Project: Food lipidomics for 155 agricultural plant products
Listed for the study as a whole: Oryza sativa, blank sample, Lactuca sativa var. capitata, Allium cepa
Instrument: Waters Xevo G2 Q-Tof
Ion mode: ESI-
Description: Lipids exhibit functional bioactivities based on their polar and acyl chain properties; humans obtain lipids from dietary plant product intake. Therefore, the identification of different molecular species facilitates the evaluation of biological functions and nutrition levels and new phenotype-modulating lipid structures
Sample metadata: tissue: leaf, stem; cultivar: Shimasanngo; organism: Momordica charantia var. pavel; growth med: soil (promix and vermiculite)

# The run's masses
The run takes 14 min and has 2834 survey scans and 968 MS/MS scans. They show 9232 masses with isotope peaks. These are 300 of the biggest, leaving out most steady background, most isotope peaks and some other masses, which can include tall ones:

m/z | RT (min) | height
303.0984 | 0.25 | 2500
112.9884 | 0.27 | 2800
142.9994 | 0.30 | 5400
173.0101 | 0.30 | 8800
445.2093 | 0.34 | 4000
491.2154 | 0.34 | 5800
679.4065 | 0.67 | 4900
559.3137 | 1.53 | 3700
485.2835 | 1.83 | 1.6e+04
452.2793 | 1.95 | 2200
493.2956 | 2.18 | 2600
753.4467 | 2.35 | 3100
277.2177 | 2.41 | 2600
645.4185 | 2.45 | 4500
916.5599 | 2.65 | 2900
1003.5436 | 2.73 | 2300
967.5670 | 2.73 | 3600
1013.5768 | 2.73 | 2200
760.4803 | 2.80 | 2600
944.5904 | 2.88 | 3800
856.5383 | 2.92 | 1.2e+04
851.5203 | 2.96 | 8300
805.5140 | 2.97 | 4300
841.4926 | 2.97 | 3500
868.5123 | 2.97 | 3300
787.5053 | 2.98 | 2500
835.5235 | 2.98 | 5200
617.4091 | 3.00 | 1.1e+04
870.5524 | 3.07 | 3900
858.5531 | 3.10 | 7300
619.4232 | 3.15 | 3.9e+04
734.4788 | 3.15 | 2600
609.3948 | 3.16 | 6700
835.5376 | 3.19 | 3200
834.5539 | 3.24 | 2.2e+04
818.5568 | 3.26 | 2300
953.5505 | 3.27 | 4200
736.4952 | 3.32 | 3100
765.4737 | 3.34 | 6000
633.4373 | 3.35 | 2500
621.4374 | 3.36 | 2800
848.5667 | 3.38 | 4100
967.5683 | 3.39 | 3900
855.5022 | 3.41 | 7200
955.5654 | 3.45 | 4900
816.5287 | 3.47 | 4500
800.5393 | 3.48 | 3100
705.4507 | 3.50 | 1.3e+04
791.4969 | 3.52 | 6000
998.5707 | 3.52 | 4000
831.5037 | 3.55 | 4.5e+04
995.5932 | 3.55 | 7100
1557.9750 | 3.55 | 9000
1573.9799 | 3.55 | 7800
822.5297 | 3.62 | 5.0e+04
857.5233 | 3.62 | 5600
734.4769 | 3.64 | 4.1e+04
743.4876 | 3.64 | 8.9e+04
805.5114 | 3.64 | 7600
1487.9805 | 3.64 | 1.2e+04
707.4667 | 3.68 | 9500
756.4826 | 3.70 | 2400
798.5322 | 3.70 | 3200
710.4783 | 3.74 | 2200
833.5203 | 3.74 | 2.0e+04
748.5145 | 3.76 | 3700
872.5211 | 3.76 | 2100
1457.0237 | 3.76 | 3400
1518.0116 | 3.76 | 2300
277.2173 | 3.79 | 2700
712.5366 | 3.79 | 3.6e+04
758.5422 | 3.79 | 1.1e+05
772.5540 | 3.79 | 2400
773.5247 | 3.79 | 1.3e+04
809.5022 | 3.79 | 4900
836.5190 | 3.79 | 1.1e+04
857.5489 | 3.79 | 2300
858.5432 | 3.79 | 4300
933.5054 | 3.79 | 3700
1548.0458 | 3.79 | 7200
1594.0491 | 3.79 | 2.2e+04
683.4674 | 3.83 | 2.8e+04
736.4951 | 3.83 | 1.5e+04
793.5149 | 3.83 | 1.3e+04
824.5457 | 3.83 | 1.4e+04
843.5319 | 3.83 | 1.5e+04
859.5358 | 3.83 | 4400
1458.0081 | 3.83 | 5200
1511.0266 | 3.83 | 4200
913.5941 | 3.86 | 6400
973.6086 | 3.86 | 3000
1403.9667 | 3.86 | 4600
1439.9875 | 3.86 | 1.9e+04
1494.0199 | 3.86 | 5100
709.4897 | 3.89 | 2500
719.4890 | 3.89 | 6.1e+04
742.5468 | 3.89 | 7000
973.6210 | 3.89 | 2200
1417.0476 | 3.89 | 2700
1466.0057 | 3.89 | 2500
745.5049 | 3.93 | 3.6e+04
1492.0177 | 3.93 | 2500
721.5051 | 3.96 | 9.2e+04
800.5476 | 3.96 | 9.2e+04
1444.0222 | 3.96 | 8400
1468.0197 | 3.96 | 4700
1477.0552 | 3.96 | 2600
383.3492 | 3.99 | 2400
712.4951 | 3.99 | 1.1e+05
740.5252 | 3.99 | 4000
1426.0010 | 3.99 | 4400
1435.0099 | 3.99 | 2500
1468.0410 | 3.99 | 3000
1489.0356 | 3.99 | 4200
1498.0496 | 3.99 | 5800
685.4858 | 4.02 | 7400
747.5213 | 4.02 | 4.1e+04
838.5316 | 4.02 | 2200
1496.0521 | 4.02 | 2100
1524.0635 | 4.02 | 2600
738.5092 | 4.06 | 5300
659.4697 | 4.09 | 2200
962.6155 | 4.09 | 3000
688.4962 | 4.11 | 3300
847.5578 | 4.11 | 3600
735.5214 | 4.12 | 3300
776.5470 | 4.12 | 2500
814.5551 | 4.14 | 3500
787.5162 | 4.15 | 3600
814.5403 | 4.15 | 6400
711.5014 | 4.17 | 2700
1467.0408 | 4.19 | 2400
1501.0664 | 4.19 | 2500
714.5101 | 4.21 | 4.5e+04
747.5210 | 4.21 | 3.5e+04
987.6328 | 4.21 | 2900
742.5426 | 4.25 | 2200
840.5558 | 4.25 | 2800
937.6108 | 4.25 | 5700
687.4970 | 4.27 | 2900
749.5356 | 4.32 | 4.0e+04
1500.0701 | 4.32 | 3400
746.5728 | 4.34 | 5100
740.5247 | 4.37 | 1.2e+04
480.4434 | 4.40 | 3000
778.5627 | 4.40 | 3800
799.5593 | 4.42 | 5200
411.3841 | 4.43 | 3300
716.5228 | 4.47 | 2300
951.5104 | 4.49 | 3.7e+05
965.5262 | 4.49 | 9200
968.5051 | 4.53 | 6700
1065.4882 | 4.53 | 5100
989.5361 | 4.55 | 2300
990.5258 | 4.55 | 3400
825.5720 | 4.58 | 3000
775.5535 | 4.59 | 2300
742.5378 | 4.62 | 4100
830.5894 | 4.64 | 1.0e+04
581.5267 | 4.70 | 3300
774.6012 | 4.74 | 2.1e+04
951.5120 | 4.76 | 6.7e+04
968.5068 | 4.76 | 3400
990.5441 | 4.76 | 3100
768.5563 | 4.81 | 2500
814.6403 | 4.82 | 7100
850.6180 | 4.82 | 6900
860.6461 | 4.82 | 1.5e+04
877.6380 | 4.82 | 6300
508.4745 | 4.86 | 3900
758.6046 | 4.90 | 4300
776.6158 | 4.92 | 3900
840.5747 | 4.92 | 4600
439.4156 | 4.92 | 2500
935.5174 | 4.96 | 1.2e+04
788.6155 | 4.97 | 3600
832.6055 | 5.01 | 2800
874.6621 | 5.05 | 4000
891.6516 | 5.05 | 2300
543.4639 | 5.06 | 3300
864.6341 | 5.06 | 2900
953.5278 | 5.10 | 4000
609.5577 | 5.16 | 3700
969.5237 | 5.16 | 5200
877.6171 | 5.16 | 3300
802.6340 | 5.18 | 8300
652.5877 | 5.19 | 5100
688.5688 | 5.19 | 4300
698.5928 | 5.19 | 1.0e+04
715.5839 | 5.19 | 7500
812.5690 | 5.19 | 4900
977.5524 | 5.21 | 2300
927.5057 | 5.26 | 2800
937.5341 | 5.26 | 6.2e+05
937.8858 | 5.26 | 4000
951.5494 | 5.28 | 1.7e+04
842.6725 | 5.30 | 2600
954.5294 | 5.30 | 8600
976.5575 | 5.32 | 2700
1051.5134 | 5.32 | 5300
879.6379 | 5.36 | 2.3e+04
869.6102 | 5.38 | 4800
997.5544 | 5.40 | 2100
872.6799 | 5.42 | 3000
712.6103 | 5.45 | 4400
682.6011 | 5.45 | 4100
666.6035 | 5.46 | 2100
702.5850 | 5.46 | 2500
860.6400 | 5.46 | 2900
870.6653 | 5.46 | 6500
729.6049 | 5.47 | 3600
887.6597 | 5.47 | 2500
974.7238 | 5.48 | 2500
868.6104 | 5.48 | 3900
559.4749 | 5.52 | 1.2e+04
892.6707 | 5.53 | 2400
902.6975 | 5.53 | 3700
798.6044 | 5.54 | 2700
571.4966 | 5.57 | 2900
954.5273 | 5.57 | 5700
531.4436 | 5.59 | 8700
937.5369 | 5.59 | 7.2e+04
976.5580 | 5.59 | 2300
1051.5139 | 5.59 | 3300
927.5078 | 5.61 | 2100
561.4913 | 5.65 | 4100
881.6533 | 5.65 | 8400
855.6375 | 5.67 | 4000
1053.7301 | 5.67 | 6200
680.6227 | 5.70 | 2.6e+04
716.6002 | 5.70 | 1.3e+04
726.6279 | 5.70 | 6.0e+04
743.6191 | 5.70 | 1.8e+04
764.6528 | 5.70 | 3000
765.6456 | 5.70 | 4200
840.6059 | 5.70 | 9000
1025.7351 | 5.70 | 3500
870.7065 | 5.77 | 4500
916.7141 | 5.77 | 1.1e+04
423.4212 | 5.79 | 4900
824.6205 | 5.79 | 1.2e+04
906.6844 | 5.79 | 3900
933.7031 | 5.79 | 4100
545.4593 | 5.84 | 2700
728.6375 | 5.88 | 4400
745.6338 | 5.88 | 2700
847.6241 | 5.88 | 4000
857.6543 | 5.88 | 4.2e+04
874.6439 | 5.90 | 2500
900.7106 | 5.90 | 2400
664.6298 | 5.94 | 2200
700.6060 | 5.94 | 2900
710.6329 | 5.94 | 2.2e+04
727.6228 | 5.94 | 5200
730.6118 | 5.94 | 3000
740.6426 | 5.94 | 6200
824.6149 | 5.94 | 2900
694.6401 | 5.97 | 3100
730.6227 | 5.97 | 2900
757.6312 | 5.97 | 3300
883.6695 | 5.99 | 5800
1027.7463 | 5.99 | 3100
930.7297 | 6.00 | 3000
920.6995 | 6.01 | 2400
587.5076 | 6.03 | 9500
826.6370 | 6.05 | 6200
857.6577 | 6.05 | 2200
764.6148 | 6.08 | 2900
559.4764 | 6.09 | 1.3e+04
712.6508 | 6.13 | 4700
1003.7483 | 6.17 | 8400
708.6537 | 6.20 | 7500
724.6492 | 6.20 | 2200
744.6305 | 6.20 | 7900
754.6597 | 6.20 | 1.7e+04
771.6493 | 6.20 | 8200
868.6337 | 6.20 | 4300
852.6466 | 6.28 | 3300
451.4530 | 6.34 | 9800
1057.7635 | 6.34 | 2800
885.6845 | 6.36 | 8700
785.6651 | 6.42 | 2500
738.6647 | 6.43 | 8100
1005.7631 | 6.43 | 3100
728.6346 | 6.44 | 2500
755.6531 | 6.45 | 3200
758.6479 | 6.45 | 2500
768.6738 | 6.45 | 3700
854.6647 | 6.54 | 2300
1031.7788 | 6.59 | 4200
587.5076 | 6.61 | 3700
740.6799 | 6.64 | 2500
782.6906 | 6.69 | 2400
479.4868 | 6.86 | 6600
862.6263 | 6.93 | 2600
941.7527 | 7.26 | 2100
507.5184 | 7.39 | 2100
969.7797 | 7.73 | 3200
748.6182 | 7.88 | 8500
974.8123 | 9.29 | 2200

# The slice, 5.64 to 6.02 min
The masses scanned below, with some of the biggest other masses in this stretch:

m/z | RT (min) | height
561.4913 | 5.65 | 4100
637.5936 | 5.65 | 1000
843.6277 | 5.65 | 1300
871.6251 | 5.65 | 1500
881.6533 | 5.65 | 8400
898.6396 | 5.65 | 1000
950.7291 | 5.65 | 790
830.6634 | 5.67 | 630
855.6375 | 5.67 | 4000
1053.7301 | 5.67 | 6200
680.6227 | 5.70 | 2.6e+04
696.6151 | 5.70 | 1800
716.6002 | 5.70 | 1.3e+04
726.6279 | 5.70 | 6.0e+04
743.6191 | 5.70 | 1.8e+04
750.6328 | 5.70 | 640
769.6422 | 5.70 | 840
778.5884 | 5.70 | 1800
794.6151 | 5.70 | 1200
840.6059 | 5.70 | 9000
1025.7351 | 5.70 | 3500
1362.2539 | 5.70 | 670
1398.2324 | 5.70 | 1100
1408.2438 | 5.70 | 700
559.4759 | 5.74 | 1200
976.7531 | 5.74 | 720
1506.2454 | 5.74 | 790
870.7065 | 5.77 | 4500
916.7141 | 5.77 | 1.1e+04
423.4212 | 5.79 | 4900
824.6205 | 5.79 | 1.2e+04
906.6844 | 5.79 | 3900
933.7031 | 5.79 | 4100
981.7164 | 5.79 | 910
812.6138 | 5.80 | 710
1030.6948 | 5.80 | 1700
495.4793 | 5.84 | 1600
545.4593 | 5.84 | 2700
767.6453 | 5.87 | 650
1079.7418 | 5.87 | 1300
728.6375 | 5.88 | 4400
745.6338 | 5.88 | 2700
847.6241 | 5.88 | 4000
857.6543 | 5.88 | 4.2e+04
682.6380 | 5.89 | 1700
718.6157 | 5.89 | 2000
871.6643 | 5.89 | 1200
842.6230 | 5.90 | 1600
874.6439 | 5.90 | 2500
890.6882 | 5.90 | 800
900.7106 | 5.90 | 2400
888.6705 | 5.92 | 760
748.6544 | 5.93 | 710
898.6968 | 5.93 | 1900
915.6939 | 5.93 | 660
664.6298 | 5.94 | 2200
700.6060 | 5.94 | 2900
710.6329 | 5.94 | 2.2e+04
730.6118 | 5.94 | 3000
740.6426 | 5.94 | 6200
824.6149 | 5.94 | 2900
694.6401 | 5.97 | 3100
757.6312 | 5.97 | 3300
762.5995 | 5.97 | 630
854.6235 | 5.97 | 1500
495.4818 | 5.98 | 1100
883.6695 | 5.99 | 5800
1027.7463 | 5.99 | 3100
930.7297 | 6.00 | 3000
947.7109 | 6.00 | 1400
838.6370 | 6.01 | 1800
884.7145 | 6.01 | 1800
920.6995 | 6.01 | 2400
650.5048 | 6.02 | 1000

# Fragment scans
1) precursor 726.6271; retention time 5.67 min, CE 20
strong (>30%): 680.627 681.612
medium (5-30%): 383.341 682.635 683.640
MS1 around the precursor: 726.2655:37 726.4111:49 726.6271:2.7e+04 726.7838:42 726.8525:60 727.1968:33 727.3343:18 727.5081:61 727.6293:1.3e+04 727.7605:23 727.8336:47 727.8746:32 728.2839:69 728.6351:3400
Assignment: The ion is C43H84NO7-. This scan alone may not settle the call.

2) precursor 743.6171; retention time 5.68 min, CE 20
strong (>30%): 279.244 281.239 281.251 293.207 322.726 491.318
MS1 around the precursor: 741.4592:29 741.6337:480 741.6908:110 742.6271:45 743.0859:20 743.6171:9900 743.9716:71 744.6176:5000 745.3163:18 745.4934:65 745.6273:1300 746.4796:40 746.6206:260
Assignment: Elutes with scan 1, and together they fit one molecule, C42H83NO5, as [M+HCOO]- there and [M+NO3]- here. From this scan alone: Tentative composition C47H83O6-. This scan alone may not settle the call. Much of the strong signal is not assigned to this ion.

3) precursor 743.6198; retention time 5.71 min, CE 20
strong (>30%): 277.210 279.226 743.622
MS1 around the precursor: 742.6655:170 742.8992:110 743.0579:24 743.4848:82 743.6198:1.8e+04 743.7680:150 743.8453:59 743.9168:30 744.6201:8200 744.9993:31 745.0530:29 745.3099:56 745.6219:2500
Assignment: Appears at about the same time as scan 1, and together they fit one molecule, C42H83NO5, as [M+HCOO]- there and [M+NO3]- here. Without that clue: Tentative composition C47H83O6-. This scan alone may not settle the call.

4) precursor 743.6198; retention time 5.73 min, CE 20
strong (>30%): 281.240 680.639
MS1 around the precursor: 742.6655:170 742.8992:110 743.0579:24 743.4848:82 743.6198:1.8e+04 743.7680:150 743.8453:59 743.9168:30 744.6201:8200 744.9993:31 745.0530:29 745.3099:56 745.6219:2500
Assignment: Elutes with scan 1, and the two masses fit one molecule, C42H83NO5, as [M+HCOO]- there and [M+NO3]- here. From this scan alone: Tentative composition C47H83O6-. This scan alone may not settle the call. Much of the strong signal is not assigned to this ion.

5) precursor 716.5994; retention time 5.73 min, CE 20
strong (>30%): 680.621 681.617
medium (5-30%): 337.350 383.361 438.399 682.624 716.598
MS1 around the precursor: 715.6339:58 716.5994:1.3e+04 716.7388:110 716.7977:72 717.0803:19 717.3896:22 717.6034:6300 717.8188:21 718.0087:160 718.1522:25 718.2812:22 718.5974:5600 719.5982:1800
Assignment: Elutes with scan 1, and together they fit one molecule, C42H83NO5, as [M+HCOO]- there and [M+Cl]- here. The ion is then C42H83ClNO5-.
Peak assignments: 716.598 C42H83ClNO5- precursor; 680.621 C42H82NO5- (HCl lost); 337.350 C23H45O-

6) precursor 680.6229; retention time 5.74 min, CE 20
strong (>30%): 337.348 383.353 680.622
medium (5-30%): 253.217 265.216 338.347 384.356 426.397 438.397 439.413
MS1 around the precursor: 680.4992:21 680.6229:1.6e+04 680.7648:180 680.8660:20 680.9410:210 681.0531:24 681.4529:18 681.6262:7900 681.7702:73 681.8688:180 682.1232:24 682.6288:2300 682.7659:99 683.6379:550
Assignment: Appears at about the same time as scan 5, and the two masses fit one molecule, C42H83NO5, as [M+Cl]- there and [M-H]- here. That would make the ion C42H82NO5-.
Peak assignments: 680.622 C42H82NO5- precursor; 439.413 C28H55O3-; 438.397 C27H52NO3-; 426.397 C26H52NO3-; 383.353 C24H47O3-; 337.348 C23H45O-; 265.216 C17H29O2-; 253.217 C16H29O2-

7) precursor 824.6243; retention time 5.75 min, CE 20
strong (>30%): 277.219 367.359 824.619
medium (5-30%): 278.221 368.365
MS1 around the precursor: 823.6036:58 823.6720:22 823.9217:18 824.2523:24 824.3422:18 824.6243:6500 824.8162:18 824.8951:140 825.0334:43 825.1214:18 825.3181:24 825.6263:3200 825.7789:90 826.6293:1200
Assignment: Likely formula C47H88NO8P ([M-H]-, ion C47H87NO8P-). Likely class: Glycerophospholipids.
Peak assignments: 824.619 C47H87NO8P- precursor; 367.359 C24H47O2-; 277.219 C18H29O2-

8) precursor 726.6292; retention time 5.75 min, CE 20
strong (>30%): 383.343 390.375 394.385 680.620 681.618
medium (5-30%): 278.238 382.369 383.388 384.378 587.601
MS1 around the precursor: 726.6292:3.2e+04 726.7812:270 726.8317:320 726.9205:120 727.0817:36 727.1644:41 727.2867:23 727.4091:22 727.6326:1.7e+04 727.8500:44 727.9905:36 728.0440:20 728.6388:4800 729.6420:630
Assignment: Comes out with scan 5, and together they fit one molecule, C42H83NO5, as [M+Cl]- there and [M+HCOO]- here. That would make the ion C43H84NO7-.
Peak assignments: 680.620 C42H82NO5- (CH2O2 lost); 390.375 C26H48NO-; 383.388 C25H51O2-; 382.369 C24H48NO2-

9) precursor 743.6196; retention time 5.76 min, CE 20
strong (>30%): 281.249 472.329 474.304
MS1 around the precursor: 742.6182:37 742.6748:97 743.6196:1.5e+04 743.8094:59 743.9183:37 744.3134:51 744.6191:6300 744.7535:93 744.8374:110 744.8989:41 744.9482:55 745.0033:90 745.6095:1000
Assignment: Elutes with scan 5, and the two masses fit one molecule, C42H83NO5, as [M+Cl]- there and [M+NO3]- here. From this scan alone: Tentative composition C47H83O6-. This scan alone may not settle the call. Much of the strong signal is not assigned to this ion.

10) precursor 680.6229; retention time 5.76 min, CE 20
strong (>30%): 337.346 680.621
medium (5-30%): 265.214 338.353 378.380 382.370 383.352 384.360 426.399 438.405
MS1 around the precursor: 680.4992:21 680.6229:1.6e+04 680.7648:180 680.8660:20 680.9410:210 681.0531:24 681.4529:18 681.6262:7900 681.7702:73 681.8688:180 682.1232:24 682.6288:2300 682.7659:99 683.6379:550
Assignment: Comes out with scan 5, and together they fit one molecule, C42H83NO5, as [M+Cl]- there and [M-H]- here. The ion is then C42H82NO5-.
Peak assignments: 680.621 C42H82NO5- precursor; 426.399 C26H52NO3-; 383.352 C24H47O3-; 382.370 C24H48NO2-; 337.346 C23H45O-

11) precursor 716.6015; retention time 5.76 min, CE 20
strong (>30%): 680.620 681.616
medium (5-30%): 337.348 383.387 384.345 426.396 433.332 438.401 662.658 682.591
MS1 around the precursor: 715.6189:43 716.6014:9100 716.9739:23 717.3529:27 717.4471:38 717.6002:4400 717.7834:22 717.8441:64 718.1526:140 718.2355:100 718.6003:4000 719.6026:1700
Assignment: Elutes with scan 1, and together they fit one molecule, C42H83NO5, as [M+HCOO]- there and [M+Cl]- here. That would make the ion C42H83ClNO5-.
Peak assignments: 680.620 C42H82NO5- (HCl lost); 426.396 C26H52NO3-; 384.345 C23H46NO3-; 383.387 C25H51O2-; 337.348 C23H45O-

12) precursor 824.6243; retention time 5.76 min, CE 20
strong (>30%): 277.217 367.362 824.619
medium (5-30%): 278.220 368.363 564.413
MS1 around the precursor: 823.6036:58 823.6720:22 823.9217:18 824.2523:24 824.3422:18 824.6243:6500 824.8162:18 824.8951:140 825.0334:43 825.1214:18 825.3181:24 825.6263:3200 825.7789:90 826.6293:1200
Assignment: Likely formula C47H88NO8P ([M-H]-, ion C47H87NO8P-). Likely class: Glycerophospholipids.
Peak assignments: 824.619 C47H87NO8P- precursor; 564.413 C33H59NO4P-; 367.362 C24H47O2-; 277.217 C18H29O2-

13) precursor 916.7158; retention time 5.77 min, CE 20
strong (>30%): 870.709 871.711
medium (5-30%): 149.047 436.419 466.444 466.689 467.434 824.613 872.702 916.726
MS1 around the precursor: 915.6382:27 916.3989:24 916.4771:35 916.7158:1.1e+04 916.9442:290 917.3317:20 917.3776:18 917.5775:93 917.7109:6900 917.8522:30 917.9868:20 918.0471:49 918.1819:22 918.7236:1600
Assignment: The ion is C51H98NO12-.
Peak assignments: 870.709 C50H96NO10- (CH2O2 lost); 466.444 C33H56N-; 436.419 C28H54NO2-; 149.047 C5H9O5-

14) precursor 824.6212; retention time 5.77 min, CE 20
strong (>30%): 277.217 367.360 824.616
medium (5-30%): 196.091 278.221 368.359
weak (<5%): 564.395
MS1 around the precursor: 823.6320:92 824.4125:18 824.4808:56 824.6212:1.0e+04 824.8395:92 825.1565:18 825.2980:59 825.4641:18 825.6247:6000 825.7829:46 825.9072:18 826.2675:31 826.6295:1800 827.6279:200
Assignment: The ion is C47H87NO8P-.
Peak assignments: 824.616 C47H87NO8P- precursor; 367.360 C24H47O2-; 277.217 C18H29O2-

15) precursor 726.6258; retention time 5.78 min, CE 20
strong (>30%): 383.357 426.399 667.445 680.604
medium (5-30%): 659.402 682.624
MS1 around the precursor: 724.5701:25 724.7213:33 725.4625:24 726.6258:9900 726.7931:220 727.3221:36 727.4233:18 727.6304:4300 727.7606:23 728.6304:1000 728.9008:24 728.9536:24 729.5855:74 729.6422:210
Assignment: Elutes with scan 5, and the two masses fit one molecule, C42H83NO5, as [M+Cl]- there and [M+HCOO]- here. That would make the ion C43H84NO7-.

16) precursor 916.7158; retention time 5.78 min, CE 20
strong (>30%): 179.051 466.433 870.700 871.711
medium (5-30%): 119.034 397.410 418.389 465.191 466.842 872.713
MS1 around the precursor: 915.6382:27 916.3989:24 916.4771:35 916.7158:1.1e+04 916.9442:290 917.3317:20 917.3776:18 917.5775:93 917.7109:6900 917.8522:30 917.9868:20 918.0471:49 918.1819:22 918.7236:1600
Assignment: The ion is C51H98NO12-.
Peak assignments: 870.700 C50H96NO10- (CH2O2 lost); 418.389 C24H52NO4-; 179.051 C13H7O-; 119.034 C4H7O4-

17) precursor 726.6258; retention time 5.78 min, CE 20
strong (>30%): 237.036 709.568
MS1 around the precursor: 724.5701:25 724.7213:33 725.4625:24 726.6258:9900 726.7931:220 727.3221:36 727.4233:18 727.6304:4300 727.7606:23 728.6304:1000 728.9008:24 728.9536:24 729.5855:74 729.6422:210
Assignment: Appears at about the same time as scan 5, and together they fit one molecule, C42H83NO5, as [M+Cl]- there and [M+HCOO]- here. So this ion is probably C43H84NO7-.

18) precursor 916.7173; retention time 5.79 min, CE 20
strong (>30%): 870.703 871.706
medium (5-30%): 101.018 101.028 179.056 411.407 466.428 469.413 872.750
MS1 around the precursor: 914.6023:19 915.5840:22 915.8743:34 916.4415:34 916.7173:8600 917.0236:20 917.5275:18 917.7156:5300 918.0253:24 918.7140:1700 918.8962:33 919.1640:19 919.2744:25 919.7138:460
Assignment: The ion is C51H98NO12-.
Peak assignments: 870.703 C50H96NO10- (CH2O2 lost); 466.428 C29H56NO3-; 179.056 C6H11O6-

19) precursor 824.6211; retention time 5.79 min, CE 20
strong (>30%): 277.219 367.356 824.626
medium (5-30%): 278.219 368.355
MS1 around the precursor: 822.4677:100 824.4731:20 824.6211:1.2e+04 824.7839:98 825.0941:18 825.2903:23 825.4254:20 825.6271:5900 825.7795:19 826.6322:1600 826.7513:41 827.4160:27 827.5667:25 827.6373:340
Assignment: Lipid: PE 18:3_24:0 (C47H88NO8P, [M-H]-). Double-bond positions are not determined.
Peak assignments: 824.626 C47H87NO8P- precursor; 368.355 C23H46NO2-; 367.356 C24H47O2-; 277.219 C18H29O2-

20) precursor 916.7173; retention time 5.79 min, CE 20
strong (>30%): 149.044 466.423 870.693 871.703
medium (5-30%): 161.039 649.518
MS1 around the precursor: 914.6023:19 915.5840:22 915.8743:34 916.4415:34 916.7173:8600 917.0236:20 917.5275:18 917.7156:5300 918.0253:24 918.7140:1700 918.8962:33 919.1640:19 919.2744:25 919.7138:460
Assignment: The ion is C51H98NO12-.
Peak assignments: 466.423 C29H56NO3-

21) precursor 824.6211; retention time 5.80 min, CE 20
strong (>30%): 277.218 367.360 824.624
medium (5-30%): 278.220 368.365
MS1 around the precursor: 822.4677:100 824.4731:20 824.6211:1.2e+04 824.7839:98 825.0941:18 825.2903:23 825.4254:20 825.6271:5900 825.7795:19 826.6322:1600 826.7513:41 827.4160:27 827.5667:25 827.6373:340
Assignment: Lipid: PE 18:3_24:0 (C47H88NO8P, [M-H]-).
Peak assignments: 824.624 C47H87NO8P- precursor; 367.360 C24H47O2-; 277.218 C18H29O2-

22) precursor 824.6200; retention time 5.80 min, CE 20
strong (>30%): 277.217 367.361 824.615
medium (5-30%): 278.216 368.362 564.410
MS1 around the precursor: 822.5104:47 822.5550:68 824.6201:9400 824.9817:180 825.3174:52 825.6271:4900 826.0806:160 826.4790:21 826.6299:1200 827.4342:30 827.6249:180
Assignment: The ion is C47H87NO8P-.
Peak assignments: 824.615 C47H87NO8P- precursor; 367.361 C24H47O2-; 277.217 C18H29O2-

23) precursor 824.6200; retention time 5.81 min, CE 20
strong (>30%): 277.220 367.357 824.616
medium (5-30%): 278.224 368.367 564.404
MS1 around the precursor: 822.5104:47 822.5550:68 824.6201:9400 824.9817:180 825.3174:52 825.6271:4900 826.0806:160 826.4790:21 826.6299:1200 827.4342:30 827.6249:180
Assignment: Level 3: PE 18:3_24:0 | C47H88NO8P | [M-H]-. Chain lengths come from the fragments; sn-positions and double-bond positions are open.
Peak assignments: 824.616 C47H87NO8P- precursor; 564.404 C29H59NO7P-; 367.357 C24H47O2-; 277.220 C18H29O2-

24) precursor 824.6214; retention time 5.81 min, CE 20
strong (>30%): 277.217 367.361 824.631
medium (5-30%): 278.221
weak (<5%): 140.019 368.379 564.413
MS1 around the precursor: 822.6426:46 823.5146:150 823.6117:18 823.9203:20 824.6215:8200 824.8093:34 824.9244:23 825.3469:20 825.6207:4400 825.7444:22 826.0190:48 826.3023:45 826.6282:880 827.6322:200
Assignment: [M-H]- of C47H88NO8P. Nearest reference: PE 18:3_24:0; the fit is partial.
Peak assignments: 367.361 C24H47O2-; 277.217 C18H29O2-

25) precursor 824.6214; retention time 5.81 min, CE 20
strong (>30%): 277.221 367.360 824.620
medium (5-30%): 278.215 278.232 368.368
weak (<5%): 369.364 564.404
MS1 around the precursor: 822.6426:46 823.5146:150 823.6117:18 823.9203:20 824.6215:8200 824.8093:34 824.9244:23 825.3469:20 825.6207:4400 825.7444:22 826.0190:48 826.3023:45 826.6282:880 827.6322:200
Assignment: The ion is C47H87NO8P-.

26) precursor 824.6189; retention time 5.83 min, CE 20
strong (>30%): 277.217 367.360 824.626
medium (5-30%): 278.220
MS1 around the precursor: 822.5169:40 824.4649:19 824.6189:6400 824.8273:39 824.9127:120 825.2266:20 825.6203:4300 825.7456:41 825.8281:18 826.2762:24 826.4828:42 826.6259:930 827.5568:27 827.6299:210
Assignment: Likely formula C47H88NO8P ([M-H]-, ion C47H87NO8P-).
Peak assignments: 824.626 C47H87NO8P- precursor; 367.360 C24H47O2-; 277.217 C18H29O2-

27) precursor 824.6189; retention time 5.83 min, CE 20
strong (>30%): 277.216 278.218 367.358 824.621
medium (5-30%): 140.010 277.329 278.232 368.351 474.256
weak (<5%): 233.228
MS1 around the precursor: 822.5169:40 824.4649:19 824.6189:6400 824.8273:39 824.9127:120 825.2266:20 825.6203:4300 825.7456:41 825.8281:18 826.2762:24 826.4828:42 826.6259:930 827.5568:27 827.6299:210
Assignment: Level 3: PE 18:3_24:0 | C47H88NO8P | [M-H]-. Double-bond positions are not determined.
Peak assignments: 824.621 C47H87NO8P- precursor; 368.351 C23H46NO2-; 367.358 C24H47O2-; 278.232 C14H32NO4-; 277.216 C18H29O2-; 233.228 C17H29-; 140.010 C2H7NO4P-

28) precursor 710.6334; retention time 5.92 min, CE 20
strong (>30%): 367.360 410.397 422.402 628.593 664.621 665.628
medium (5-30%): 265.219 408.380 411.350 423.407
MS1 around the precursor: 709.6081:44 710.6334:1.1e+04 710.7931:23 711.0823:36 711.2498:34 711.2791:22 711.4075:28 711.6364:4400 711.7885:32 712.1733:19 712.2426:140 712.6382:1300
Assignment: The ion is C43H84NO6-. Likely class: Sphingolipids.
Peak assignments: 664.621 C42H82NO4- (CH2O2 lost); 628.593 C38H78NO5- (C5H6O lost); 422.402 C27H52NO2-; 411.350 C25H47O4-; 410.397 C26H52NO2-; 367.360 C24H47O2-; 265.219 C17H29O2-

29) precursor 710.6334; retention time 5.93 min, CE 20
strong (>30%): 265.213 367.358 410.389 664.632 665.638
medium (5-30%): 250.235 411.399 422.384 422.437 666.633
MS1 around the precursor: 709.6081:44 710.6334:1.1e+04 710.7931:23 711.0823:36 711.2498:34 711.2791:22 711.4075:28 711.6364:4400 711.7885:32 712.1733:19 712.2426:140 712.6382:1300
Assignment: The ion is C43H84NO6-.

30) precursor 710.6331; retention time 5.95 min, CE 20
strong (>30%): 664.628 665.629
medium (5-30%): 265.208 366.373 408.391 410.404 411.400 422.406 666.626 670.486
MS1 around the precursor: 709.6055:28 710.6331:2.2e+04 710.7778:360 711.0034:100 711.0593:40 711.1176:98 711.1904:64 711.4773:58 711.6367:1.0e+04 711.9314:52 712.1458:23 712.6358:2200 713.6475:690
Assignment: The ion is C43H84NO6-.
Peak assignments: 664.628 C42H82NO4- (CH2O2 lost); 410.404 C26H52NO2-; 366.373 C24H48NO-

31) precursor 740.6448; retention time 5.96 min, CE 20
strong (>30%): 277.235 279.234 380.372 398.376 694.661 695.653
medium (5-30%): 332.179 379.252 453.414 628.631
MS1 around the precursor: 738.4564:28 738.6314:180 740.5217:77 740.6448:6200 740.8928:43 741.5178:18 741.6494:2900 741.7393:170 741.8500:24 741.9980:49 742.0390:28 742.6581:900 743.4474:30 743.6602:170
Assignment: The ion is C44H86NO7-. This scan alone may not settle the call. Much of the strong signal is not assigned to this ion.

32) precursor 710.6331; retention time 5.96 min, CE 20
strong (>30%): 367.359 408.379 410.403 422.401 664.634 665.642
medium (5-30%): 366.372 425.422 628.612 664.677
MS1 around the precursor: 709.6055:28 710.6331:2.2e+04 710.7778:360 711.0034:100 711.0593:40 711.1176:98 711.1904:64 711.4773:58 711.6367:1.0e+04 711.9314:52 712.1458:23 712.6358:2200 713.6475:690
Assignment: Tentative composition C43H84NO6-.

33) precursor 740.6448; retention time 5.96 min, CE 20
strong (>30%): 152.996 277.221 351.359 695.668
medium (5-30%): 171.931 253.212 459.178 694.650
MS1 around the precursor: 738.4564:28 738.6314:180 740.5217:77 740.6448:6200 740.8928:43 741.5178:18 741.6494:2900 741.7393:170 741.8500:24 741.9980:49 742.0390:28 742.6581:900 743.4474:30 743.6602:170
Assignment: Tentative composition C44H86NO7-. This scan alone may not settle the call. Much of the strong signal is not assigned to this ion.

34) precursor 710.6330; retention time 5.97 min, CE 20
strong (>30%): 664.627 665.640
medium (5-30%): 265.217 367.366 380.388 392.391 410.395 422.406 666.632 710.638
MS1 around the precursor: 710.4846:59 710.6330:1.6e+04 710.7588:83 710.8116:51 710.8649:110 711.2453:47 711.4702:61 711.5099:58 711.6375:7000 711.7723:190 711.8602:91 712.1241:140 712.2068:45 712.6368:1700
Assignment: The ion is C43H84NO6-. This scan alone may not settle the call. Much of the strong signal is not assigned to this ion.

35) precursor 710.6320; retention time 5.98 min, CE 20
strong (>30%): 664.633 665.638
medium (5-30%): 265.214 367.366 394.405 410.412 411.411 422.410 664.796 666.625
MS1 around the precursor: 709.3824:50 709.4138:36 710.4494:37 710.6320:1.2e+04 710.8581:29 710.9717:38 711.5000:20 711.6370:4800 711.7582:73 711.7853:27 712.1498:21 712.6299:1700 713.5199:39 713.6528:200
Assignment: The ion is C43H84NO6-.

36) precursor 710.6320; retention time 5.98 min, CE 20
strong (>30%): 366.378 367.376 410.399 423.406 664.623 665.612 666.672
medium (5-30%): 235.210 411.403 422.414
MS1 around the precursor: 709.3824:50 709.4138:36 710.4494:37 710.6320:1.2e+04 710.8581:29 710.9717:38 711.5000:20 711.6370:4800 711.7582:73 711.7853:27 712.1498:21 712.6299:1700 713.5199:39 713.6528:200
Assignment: Tentative composition C43H84NO6-.
Peak assignments: 665.612 C42H81O5- (CH3NO lost); 664.623 C42H82NO4- (CH2O2 lost); 410.399 C26H52NO2-

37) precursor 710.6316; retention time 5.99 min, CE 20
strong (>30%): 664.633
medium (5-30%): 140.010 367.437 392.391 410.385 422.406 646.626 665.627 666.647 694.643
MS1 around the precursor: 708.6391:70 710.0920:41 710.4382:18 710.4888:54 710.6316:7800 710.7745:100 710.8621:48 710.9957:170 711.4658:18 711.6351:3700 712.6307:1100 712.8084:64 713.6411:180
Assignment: The ion is C43H84NO6-.

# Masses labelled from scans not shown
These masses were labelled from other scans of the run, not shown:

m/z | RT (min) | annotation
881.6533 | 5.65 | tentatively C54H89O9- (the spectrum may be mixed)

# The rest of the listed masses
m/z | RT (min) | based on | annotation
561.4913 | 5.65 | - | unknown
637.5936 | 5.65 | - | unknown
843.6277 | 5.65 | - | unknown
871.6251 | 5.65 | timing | probably [M+Cl]- of the molecule that gives 881.6533 (tentatively C53H88O7)
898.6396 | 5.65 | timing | probably [M+NO3]- of the molecule that gives 881.6533 (tentatively C53H88O7)
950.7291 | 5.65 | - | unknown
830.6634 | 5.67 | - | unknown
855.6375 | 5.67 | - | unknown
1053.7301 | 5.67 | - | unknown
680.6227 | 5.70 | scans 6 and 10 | probably C42H83NO5 [M-H]-
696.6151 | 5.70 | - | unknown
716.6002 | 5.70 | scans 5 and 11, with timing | probably [M+Cl]- of the molecule that gives 680.6227 (C42H83NO5)
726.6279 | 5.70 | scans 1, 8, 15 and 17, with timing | probably [M+HCOO]- of the molecule that gives 680.6227 (C42H83NO5)
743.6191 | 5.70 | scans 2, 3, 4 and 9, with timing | tentatively C47H83O6- (the spectrum may be mixed), though it may just be [M+NO3]- of the molecule that gives 680.6227 (C42H83NO5)
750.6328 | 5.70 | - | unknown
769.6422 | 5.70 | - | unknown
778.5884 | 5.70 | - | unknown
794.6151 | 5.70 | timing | probably [M+CF3COO]- of the molecule that gives 680.6227 (C42H83NO5)
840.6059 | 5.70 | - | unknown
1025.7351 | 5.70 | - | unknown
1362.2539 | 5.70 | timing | probably [2M-H]- of the molecule that gives 680.6227 (C42H83NO5)
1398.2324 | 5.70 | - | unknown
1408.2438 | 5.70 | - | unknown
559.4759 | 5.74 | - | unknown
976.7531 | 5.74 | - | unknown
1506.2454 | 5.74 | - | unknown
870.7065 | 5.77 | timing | probably [M-H]- of the molecule that gives 916.7141 (C50H97NO10)
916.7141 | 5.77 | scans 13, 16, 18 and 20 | C51H98NO12-, which with 870.7065, 906.6844 and 933.7031 fits [M+HCOO]- of C50H97NO10
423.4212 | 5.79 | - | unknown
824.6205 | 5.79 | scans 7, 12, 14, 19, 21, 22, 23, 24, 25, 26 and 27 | PE 18:3_24:0, C47H88NO8P [M-H]-
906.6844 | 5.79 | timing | probably [M+Cl]- of the molecule that gives 916.7141 (C50H97NO10)
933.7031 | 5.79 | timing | probably [M+NO3]- of the molecule that gives 916.7141 (C50H97NO10)
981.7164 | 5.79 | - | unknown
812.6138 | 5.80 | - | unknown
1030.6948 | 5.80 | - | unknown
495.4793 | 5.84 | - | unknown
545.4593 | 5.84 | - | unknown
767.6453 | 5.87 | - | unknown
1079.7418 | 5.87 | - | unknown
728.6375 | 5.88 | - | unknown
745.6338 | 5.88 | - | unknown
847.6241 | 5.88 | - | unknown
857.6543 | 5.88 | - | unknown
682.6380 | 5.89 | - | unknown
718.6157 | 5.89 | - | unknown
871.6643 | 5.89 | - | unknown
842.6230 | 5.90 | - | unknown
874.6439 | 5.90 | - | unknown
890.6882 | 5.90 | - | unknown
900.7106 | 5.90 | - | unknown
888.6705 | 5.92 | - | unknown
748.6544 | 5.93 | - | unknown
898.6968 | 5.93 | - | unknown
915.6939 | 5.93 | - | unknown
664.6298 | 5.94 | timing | probably [M-H]- of the molecule that gives 710.6329 (C42H83NO4)
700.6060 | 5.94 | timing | probably [M+Cl]- of the molecule that gives 710.6329 (C42H83NO4)
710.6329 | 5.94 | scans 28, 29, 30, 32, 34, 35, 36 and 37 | C43H84NO6-, which with 664.6298 and 700.6060 fits [M+HCOO]- of C42H83NO4
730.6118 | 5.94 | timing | probably [M+Cl]- of the molecule that gives 740.6426 (C43H85NO5)
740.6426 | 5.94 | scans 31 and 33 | probably C44H86NO7- (the spectrum may be mixed), which with 694.6401, 730.6118 and 757.6312 fits [M+HCOO]- of C43H85NO5
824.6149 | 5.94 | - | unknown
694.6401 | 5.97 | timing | probably [M-H]- of the molecule that gives 740.6426 (C43H85NO5)
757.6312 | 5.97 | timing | probably [M+NO3]- of the molecule that gives 740.6426 (C43H85NO5)
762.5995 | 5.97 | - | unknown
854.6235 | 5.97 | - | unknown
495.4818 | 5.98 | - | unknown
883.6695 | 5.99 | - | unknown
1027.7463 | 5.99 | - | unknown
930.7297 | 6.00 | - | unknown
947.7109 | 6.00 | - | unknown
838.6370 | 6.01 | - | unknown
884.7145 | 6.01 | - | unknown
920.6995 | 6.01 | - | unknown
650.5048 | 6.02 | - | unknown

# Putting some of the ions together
- At 5.65 min, 3 masses probably come from one molecule, C53H88O7: 881.6533 [M+HCOO]-, 871.6251 [M+Cl]- and 898.6396 [M+NO3]-.
- At 5.70 min, 5 masses probably come from one molecule, C42H83NO5: 680.6227 [M-H]-, 726.6279 [M+HCOO]-, 716.6002 [M+Cl]-, 794.6151 [M+CF3COO]- and 1362.2539 [2M-H]-.
- At 5.77 min, 4 masses probably come from one molecule, C50H97NO10: 916.7141 [M+HCOO]-, 870.7065 [M-H]-, 906.6844 [M+Cl]- and 933.7031 [M+NO3]-.
- At 5.94 min, 3 masses probably come from one molecule, C42H83NO4: 710.6329 [M+HCOO]-, 664.6298 [M-H]- and 700.6060 [M+Cl]-.
- At 5.94 min, 4 masses probably come from one molecule, C43H85NO5: 740.6426 [M+HCOO]-, 694.6401 [M-H]-, 730.6118 [M+Cl]- and 757.6312 [M+NO3]-.